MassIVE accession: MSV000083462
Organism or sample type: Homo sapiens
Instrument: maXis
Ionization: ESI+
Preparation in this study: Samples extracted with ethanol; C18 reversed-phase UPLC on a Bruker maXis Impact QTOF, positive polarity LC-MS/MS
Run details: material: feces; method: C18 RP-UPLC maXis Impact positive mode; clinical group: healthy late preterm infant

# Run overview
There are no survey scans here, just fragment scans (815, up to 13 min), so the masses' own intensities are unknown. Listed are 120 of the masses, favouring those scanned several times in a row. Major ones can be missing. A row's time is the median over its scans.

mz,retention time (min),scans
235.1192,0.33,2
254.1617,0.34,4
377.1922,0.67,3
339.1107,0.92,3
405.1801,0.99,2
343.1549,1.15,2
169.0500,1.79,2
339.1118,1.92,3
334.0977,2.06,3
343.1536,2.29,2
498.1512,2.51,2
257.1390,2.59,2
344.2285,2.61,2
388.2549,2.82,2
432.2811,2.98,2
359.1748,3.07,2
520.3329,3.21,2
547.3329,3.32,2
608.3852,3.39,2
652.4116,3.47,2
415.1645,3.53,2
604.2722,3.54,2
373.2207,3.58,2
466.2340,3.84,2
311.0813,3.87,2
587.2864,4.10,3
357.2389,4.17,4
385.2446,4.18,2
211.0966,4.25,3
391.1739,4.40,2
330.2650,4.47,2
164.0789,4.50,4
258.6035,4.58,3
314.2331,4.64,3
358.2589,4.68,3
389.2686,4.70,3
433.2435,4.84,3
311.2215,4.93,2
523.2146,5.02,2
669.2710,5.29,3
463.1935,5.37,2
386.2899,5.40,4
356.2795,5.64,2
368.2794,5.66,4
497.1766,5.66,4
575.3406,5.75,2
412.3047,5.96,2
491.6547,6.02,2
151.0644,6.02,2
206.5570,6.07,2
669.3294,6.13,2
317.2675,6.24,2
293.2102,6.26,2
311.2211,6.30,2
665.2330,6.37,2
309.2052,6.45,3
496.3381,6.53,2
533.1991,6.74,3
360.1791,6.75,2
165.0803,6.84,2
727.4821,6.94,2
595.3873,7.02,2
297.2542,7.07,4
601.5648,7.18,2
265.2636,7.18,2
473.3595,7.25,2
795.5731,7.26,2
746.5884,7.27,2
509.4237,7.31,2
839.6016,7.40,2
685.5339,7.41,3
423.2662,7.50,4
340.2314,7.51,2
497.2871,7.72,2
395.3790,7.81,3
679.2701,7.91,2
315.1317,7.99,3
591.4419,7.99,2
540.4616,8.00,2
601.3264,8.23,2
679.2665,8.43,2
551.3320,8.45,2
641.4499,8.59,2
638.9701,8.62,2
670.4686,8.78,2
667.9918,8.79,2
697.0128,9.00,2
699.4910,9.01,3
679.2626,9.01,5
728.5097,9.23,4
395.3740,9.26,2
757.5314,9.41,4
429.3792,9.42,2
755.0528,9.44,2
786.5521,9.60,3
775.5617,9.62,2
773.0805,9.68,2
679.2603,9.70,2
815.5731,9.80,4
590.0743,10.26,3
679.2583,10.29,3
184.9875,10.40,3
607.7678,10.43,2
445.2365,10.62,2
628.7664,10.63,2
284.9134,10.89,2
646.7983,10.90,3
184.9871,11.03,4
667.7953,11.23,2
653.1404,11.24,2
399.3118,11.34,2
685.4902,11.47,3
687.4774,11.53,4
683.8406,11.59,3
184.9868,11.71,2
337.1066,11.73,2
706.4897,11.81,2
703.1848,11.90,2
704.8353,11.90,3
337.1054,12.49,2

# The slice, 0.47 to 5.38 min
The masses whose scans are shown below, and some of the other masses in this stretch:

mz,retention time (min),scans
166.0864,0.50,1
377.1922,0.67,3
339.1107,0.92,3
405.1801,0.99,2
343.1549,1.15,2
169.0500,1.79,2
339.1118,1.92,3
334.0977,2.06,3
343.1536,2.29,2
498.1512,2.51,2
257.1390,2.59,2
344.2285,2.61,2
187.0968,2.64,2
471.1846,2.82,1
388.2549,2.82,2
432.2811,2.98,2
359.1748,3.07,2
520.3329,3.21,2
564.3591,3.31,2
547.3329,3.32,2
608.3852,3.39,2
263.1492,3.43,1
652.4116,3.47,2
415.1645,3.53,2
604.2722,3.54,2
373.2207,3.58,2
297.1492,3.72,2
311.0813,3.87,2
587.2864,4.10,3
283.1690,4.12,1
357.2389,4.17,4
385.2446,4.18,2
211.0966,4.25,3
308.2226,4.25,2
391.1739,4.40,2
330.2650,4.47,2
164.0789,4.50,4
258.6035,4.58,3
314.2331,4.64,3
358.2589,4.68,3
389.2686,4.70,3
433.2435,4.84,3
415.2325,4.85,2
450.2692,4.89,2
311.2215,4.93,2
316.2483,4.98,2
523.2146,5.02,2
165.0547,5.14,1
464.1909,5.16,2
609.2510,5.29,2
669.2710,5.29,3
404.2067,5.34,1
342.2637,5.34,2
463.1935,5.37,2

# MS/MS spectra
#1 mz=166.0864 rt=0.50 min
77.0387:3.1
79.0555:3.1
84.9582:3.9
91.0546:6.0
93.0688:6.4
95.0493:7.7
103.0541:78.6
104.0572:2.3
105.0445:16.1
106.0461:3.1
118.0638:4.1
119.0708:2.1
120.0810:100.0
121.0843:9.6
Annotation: [M+H]+, C9H11NO2, NC(Cc1ccccc1)C(=O)O, Phenylalanine [level 2] Regioisomers cannot be ruled out by MS2.

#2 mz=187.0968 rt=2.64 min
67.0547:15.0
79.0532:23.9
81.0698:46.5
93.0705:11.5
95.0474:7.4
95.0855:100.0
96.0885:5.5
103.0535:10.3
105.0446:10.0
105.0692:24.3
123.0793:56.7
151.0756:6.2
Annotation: C9H15O4+; most likely C9H14O4 as [M+H]+. No structure assigned.

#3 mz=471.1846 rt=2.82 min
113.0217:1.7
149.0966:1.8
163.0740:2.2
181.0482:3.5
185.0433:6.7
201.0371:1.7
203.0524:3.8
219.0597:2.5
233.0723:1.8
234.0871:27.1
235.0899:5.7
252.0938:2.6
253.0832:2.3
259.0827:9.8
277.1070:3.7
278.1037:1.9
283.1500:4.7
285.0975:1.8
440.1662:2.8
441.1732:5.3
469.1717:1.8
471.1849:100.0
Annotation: C20H32NaO11+; most likely C20H32O11 as [M+Na]+. No structure assigned.
Ranked candidates for C20H32O11 [M+Na]+:
- COc1cc(CCCO)cc(OC)c1OC(CO)COC1OC(CO)C(O)C(O)C1O (in silico), p=0.16
- COc1cc(OC(CO)COC2OC(CO)C(O)C(O)C2O)c(OC)cc1CCCO, p=0.08
- other, p=0.76

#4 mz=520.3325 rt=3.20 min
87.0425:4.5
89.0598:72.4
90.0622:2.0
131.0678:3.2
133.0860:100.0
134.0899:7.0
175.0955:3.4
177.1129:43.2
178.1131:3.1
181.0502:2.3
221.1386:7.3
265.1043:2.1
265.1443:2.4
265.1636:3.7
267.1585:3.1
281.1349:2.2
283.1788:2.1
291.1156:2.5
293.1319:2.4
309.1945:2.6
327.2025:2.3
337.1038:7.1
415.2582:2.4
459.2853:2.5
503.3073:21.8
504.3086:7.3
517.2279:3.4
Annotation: [M+NH4]+ of C22H46O12: undecaethylene glycol, OCCOCCOCCOCCOCCOCCOCCOCCOCCOCCOCCO.
Ranked candidates for C22H46O12 [M+NH4]+:
- undecaethylene glycol, OCCOCCOCCOCCOCCOCCOCCOCCOCCOCCOCCO, p=0.93
- other, p=0.07

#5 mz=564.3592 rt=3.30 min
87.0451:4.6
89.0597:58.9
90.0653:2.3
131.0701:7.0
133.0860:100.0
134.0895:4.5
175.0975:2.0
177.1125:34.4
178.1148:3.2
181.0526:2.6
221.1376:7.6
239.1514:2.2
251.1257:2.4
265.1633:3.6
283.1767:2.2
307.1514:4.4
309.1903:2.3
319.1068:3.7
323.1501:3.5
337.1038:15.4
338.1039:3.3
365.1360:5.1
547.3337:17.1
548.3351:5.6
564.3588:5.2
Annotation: [M+NH4]+ of C24H50O13: dodecaethylene glycol, OCCOCCOCCOCCOCCOCCOCCOCCOCCOCCOCCOCCO. Likely class: Organooxygen compounds.
Ranked candidates for C24H50O13 [M+NH4]+:
- dodecaethylene glycol, OCCOCCOCCOCCOCCOCCOCCOCCOCCOCCOCCOCCO, p=0.94
- other, p=0.06

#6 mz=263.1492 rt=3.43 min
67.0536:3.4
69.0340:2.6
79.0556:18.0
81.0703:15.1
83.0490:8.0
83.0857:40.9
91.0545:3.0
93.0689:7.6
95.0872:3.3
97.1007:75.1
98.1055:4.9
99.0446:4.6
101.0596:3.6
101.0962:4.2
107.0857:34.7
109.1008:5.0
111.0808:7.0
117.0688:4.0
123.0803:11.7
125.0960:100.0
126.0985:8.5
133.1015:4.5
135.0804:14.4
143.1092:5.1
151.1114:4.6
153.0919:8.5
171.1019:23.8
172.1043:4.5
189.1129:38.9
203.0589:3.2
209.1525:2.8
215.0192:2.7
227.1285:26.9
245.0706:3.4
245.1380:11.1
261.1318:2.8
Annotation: [M+H]+ of C12H22O6. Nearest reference: MG 9:1;O2; the fit is partial. Only the carbons, unsaturation and extra oxygens of the chain are known.

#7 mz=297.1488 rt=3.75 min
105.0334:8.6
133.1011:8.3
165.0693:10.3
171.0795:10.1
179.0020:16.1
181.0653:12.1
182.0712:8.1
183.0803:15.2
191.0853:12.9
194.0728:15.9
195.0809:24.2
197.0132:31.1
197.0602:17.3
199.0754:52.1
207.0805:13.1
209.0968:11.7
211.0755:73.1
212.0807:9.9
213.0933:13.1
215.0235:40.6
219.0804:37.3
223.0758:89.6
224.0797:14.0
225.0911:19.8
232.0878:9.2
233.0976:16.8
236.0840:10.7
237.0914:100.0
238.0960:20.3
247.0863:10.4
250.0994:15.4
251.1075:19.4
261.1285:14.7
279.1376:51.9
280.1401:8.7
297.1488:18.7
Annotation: The ion is C19H21O3+.

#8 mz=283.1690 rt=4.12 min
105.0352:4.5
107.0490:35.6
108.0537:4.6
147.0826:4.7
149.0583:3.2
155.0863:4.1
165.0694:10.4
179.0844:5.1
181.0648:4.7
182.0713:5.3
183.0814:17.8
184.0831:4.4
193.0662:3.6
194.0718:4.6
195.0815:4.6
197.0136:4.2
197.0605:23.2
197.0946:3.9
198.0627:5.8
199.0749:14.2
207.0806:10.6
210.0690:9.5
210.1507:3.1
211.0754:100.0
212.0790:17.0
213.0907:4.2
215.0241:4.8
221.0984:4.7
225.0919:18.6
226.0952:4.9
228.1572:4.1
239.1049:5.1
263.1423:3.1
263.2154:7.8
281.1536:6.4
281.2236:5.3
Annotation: Ion formula probably C19H23O2+.

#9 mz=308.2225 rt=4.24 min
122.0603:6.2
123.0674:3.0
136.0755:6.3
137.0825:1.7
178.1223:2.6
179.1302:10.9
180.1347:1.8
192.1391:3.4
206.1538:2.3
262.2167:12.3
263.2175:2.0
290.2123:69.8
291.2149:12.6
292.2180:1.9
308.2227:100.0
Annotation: C18H30NO3+; most likely C18H29NO3 as [M+H]+. No structure assigned.

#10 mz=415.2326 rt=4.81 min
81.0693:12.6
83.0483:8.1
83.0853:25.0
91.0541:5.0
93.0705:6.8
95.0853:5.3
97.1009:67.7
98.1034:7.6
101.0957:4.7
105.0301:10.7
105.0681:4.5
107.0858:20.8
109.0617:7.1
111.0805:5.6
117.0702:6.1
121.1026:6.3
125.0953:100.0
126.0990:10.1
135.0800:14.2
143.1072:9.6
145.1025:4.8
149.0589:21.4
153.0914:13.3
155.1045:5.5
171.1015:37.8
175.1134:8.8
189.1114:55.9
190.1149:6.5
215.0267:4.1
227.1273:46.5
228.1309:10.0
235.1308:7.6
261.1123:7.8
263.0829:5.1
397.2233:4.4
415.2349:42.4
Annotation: The ion is C21H35O8+.

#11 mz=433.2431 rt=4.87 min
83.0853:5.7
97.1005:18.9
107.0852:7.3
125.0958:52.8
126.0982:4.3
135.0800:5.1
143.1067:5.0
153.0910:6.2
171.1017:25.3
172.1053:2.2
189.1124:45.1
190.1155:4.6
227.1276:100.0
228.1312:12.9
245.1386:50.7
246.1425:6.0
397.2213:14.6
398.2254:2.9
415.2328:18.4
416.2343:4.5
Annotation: Ion formula probably C21H37O9+.

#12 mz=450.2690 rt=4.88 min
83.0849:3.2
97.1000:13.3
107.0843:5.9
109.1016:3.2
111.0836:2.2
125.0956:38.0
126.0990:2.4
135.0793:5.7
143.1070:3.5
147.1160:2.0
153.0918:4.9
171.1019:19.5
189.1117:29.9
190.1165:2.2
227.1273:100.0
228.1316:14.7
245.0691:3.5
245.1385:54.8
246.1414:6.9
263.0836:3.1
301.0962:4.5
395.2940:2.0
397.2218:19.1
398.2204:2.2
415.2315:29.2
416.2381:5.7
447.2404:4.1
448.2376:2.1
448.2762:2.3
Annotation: Ion formula probably C21H40NO9+.

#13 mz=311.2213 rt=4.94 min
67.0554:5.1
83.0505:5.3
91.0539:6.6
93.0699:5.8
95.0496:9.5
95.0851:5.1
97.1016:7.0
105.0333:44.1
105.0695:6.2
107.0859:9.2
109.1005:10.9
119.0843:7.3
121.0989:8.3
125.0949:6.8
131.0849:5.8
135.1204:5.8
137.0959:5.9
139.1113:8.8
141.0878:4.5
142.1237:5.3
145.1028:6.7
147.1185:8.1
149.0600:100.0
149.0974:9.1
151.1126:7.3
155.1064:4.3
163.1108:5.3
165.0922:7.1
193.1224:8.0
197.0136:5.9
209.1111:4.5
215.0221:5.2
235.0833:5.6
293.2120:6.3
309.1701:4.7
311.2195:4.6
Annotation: Ion formula probably C18H31O4+.

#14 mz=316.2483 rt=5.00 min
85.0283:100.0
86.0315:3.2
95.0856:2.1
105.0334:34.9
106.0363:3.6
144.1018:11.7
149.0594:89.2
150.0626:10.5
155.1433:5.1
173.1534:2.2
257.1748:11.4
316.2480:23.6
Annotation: [M+H]+ of CAR 10:0, C17H33NO4 (rule-based lipid annotation). Branching and the place of the chain on the backbone are not determined.

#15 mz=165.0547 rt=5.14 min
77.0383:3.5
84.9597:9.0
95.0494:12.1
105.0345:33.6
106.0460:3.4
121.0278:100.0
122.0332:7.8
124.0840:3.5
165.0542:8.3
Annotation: The ion is C9H9O3+.

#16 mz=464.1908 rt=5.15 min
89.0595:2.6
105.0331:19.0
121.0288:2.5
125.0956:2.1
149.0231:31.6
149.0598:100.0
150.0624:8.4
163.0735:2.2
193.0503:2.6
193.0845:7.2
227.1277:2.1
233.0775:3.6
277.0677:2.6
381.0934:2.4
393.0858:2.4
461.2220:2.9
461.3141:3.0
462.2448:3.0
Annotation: C23H30NO9+; most likely C23H26O9 as [M+NH4]+. No structure assigned. Likely class: Benzene and substituted derivatives.
Ranked candidates for C23H26O9 [M+NH4]+:
- O=C(OCCOCCOC(=O)c1ccccc1C(=O)OCCOCCO)c1ccccc1 (in silico), p=0.23
- other, p=0.77

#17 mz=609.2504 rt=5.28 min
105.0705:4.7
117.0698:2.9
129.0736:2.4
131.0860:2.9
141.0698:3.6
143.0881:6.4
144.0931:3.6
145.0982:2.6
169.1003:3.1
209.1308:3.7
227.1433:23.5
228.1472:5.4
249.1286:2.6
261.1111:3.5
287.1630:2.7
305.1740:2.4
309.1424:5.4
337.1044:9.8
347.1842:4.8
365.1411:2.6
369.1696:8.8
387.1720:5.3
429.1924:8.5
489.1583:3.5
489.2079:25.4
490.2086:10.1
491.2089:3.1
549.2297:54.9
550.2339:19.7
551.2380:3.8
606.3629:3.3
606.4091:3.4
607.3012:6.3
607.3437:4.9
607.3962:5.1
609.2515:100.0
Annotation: C28H42NaO13+; most likely C28H42O13 as [M+Na]+. No structure assigned.

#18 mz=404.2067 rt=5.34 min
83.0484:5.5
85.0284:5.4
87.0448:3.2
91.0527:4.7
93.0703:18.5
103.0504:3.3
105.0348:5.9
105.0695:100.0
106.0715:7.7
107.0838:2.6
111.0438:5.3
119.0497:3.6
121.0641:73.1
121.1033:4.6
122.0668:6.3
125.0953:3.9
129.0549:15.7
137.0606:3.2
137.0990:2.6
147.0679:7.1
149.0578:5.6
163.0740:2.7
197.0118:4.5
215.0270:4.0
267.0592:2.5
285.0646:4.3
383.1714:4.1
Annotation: C22H30NO6+; most likely C22H26O6 as [M+NH4]+. No structure assigned.
Ranked candidates for C22H26O6 [M+NH4]+:
- Cc1ccc(C2OC3COC(c4ccc(C)cc4)OC3C(C(O)CO)O2)cc1, p=0.47
- Cc1ccc(C2OCC(C(O)C(O)C3COC(c4ccc(C)cc4)O3)O2)cc1, p=0.09
- Cc1ccccc1C1OC2COC(c3ccccc3C)OC2C(C(O)CO)O1, p=0.04
- Cc1ccc(C2OCC(C3OC(c4ccc(C)cc4)OC3C(O)CO)O2)cc1, p=0.03
- other, p=0.37

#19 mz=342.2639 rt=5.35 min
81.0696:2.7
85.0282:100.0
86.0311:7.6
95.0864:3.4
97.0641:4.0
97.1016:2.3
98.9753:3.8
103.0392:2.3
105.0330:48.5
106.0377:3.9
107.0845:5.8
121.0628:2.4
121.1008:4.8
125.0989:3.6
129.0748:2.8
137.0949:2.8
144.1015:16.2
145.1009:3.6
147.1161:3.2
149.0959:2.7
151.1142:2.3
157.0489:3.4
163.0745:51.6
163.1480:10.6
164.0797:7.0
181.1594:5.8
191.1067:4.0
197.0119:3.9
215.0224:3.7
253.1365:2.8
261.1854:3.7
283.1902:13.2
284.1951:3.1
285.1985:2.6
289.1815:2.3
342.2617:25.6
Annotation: Lipid: CAR 12:1 (C19H35NO4, [M+H]+).

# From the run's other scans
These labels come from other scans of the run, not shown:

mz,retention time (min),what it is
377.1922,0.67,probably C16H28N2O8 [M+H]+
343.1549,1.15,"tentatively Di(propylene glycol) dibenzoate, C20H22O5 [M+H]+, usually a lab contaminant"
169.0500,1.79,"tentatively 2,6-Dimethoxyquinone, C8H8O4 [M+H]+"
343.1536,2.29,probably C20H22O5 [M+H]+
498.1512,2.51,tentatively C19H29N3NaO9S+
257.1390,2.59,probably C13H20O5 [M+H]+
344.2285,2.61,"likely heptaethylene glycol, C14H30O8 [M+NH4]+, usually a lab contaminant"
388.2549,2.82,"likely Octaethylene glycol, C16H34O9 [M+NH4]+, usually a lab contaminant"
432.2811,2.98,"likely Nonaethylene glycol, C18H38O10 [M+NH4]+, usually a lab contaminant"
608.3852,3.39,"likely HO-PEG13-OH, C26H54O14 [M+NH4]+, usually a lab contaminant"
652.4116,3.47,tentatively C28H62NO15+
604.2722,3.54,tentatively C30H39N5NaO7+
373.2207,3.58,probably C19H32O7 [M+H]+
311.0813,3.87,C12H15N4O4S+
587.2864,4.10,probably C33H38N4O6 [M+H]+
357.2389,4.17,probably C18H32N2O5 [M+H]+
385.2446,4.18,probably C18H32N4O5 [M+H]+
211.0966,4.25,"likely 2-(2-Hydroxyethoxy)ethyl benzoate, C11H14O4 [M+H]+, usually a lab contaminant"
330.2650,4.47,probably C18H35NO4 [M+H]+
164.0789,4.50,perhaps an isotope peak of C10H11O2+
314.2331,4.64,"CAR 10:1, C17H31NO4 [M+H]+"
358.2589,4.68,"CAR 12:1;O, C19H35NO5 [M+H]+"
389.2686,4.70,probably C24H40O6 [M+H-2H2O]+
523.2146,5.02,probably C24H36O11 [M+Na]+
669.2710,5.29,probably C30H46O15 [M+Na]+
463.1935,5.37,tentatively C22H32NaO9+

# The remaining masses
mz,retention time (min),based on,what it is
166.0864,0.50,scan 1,"putatively Phenylalanine, C9H11NO2 [M+H]+"
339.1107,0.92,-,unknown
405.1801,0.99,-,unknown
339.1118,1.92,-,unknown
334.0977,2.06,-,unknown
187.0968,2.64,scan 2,probably C9H14O4 [M+H]+
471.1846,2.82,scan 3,probably C20H32O11 [M+Na]+
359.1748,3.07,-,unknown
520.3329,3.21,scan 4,"undecaethylene glycol, C22H46O12 [M+NH4]+, usually a lab contaminant"
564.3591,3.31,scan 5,"dodecaethylene glycol, C24H50O13 [M+NH4]+, usually a lab contaminant"
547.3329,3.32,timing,"probably [M+H]+ of the molecule that gives 564.3591 (dodecaethylene glycol), usually a lab contaminant"
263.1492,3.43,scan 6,"tentatively MG 9:1;O2 or an isomer, C12H22O6 [M+H]+"
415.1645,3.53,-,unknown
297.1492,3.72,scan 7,C19H21O3+
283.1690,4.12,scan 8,tentatively C19H23O2+
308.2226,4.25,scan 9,probably C18H29NO3 [M+H]+
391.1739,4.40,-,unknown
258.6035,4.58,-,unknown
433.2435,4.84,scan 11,tentatively C21H37O9+
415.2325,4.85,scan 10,C21H35O8+
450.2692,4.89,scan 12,tentatively C21H40NO9+
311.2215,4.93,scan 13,tentatively C18H31O4+
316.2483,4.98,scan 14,"CAR 10:0, C17H33NO4 [M+H]+"
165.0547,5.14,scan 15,C9H9O3+
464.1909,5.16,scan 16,probably C23H26O9 [M+NH4]+
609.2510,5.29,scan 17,probably C28H42O13 [M+Na]+
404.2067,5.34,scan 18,probably C22H26O6 [M+NH4]+
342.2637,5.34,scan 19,"CAR 12:1, C19H35NO4 [M+H]+"

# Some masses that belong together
- At 3.31 min, 2 masses probably come from one molecule, dodecaethylene glycol (C24H50O13), usually a lab contaminant: 564.3591 [M+NH4]+ and 547.3329 [M+H]+.